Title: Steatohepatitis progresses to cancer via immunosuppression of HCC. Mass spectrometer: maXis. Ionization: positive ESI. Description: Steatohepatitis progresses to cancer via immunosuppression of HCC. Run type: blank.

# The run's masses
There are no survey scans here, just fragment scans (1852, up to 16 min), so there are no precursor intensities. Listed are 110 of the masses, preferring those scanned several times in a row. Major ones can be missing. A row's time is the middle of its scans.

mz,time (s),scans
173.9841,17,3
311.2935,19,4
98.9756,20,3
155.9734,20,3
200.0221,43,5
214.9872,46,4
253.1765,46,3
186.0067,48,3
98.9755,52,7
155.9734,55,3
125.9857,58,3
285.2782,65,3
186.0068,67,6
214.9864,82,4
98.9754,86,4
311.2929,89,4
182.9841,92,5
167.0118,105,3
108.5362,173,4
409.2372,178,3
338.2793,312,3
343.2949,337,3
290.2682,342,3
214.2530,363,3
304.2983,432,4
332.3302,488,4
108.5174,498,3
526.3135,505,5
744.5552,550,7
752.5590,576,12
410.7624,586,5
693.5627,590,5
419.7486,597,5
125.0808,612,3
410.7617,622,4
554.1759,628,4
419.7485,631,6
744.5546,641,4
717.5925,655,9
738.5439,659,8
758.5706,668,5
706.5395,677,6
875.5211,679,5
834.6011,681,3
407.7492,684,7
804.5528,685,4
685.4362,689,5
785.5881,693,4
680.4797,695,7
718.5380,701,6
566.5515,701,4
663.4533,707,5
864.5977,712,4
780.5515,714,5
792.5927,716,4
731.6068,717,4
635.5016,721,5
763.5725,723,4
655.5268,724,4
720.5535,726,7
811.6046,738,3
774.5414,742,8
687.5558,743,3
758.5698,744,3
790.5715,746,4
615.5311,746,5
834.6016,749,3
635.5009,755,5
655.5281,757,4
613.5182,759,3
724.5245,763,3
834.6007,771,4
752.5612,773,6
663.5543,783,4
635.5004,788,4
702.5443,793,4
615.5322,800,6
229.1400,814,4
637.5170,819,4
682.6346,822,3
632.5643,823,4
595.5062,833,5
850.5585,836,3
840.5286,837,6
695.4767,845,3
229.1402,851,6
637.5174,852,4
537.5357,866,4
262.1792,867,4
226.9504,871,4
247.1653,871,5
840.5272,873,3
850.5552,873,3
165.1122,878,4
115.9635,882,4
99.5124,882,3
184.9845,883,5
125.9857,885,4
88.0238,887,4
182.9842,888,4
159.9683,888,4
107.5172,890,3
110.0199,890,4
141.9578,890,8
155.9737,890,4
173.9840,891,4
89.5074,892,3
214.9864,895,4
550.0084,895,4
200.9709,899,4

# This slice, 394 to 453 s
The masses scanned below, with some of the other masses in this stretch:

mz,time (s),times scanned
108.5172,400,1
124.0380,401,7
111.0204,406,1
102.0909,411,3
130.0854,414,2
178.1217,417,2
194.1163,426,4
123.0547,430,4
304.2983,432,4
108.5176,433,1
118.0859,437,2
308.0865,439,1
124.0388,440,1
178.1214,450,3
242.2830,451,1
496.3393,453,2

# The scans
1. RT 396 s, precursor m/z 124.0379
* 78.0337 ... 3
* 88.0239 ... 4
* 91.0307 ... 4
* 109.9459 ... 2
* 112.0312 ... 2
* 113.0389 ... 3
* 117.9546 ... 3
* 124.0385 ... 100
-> Best ion formula, uncertain: C6H6NO2+. A better scan would help confirm this.

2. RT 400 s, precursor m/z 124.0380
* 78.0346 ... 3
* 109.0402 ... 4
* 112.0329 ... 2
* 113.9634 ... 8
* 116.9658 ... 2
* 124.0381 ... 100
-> Ion formula C6H6NO2+; adduct and structure open. A better scan would help confirm this.

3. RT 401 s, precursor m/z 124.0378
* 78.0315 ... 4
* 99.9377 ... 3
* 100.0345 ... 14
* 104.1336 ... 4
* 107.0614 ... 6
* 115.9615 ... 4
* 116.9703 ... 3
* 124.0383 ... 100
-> Best ion formula, uncertain: C6H6NO2+. A better scan would help confirm this.

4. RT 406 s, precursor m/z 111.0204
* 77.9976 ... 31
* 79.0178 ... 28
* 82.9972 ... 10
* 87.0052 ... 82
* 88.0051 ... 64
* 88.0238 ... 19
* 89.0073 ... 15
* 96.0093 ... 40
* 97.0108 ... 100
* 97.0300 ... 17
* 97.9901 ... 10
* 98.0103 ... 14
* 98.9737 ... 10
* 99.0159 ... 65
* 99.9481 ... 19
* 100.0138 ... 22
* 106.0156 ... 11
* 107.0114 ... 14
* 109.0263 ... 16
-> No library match. No formula scored well.

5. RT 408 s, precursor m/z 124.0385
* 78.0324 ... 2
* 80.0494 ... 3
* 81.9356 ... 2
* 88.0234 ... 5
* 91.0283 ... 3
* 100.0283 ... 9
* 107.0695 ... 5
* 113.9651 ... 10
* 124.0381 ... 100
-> Best ion formula, uncertain: C6H6NO2+. A better scan would help confirm this.

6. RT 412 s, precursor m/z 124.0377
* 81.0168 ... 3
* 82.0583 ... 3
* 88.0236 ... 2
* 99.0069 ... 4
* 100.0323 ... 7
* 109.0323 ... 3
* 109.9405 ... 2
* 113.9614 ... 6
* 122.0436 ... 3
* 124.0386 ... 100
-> Reads as inorganic or metal-containing ion. A better scan would help confirm this.

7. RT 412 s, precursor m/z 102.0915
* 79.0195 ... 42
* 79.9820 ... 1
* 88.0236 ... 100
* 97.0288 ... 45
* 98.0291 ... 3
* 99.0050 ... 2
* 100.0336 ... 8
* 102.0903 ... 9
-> Best ion formula, uncertain: C5H12NO+. The call may need more than this one scan. Some main peaks are unassigned, so the spectrum may be mixed.

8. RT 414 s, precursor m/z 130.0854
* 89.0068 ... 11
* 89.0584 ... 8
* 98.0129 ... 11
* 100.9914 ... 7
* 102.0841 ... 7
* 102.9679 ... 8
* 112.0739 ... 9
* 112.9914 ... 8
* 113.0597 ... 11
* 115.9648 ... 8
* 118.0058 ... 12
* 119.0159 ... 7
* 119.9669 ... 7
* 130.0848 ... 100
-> Best ion formula, uncertain: C6H12NO2+. A better scan would help confirm this.

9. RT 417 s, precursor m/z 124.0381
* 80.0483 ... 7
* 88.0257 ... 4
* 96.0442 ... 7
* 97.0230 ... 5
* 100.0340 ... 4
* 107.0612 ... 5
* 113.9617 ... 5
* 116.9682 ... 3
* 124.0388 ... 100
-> Ion formula C6H6NO2+; adduct and structure open. A better scan would help confirm this.

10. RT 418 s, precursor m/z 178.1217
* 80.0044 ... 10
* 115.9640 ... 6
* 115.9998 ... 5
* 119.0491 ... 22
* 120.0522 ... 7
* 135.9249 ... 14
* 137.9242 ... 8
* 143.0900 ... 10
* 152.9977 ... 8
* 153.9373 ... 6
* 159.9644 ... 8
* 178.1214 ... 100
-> Best ion formula, uncertain: C11H16NO+. A better scan would help confirm this.

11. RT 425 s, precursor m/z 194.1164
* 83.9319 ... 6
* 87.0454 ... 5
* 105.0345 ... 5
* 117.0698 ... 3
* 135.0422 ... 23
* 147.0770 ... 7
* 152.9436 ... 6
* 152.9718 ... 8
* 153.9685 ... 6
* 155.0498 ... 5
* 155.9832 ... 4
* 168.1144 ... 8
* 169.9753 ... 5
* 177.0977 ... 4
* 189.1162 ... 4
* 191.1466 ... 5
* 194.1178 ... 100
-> Ion formula C11H16NO2+; adduct and structure open. A better scan would help confirm this.

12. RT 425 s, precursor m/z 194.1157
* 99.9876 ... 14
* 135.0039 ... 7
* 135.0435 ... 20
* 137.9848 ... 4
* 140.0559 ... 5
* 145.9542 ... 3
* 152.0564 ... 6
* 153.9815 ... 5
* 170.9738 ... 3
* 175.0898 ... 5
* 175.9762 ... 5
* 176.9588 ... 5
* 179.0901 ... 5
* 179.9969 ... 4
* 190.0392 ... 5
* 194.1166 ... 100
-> Ion formula C11H16NO2+; adduct and structure open. A better scan would help confirm this.

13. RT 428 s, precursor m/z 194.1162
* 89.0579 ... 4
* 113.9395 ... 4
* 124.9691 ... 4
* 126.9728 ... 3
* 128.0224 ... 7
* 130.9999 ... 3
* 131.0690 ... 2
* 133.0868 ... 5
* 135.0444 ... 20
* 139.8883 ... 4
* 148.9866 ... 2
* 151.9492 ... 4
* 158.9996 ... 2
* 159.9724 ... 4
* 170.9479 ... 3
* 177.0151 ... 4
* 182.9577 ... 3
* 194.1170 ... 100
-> Ion formula C11H16NO2+; adduct and structure open. A better scan would help confirm this.

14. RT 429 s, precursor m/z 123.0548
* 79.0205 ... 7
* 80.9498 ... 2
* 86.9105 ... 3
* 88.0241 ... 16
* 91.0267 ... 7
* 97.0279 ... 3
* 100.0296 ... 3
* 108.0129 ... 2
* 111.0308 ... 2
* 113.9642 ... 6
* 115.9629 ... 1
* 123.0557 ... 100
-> Best ion formula, uncertain: C6H7N2O+. A better scan would help confirm this.

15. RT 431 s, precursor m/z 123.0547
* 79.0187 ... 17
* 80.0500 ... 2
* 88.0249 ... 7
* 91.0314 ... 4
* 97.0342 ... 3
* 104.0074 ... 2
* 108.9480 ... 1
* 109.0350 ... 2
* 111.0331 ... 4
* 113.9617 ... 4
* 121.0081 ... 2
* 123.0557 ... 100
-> Fragment formulas: 80.0500 C5H6N+, 79.0187 C5H3O+. C6H7N2O+; most likely C6H6N2O as [M+H]+. No structure assigned.

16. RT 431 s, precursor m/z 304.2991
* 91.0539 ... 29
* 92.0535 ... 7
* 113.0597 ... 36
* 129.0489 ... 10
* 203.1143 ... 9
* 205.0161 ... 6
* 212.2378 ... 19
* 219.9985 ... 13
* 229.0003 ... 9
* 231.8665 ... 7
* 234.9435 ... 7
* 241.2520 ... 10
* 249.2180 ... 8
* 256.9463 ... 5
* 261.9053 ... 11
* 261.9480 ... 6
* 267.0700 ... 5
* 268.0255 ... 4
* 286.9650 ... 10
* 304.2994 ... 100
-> Peaks explained: 212.2378 C14H30N+, 91.0539 C7H7+. Best ion formula, uncertain: C21H38N+.

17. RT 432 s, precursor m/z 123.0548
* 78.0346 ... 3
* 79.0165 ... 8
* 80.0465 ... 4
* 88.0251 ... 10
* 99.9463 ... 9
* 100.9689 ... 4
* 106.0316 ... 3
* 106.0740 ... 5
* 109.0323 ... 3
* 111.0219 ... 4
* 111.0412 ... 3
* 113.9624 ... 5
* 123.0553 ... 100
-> Best ion formula, uncertain: C6H7N2O+. A better scan would help confirm this.

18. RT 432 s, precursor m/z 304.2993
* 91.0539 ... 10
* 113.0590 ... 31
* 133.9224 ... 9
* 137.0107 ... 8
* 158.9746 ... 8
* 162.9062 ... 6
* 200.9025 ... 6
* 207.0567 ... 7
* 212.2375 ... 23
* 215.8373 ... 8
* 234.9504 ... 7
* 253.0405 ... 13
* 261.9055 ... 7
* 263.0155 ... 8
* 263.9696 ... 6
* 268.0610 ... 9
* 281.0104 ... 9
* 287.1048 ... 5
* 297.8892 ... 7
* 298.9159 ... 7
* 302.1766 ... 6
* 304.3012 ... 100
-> Assigned product ions: 212.2375 C14H30N+, 91.0539 C7H7+. Best ion formula, uncertain: C21H38N+.

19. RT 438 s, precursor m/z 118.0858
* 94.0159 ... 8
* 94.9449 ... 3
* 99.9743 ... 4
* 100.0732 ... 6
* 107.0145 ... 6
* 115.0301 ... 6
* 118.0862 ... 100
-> Best ion formula, uncertain: C5H12NO2+.

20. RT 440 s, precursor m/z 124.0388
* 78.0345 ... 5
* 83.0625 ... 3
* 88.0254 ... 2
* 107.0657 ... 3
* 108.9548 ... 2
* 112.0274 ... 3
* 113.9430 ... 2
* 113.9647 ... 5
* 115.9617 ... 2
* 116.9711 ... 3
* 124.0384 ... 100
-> Best ion formula, uncertain: C6H6NO2+.

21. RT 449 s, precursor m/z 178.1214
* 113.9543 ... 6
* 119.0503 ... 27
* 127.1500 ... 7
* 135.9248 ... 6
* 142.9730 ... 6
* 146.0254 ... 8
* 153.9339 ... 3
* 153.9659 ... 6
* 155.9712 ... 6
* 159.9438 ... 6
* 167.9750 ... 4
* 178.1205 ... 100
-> Best ion formula, uncertain: C11H16NO+. A better scan would help confirm this.

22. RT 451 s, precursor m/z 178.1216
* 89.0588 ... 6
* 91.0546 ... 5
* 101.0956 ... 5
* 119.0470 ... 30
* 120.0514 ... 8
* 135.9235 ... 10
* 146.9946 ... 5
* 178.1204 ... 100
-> Ion formula C11H16NO+; adduct and structure open. A better scan would help confirm this.

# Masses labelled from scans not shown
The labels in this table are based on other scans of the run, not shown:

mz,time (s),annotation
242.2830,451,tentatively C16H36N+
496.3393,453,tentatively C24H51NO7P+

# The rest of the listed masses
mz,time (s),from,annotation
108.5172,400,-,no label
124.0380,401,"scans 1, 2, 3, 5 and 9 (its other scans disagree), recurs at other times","tentatively C6H6NO2+ (perhaps background, or a peak's tail)"
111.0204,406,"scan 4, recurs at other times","no label (perhaps background, or a peak's tail)"
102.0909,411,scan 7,tentatively C5H12NO+ (the spectrum may be mixed)
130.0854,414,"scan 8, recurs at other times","tentatively C6H12NO2+ (perhaps background, or a peak's tail)"
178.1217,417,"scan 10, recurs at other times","tentatively C11H16NO+ (perhaps background, or a peak's tail)"
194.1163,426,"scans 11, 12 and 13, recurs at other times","probably C11H16NO2+ (perhaps background, or a peak's tail)"
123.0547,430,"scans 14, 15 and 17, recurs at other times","probably C6H6N2O [M+H]+ (perhaps background, or a peak's tail)"
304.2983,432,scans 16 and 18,tentatively C21H38N+
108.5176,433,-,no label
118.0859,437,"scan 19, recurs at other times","tentatively C5H12NO2+ (perhaps background, or a peak's tail)"
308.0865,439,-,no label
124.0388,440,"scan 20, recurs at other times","tentatively C6H6NO2+ (perhaps background, or a peak's tail)"
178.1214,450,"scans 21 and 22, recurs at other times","tentatively C11H16NO+ (perhaps background, or a peak's tail)"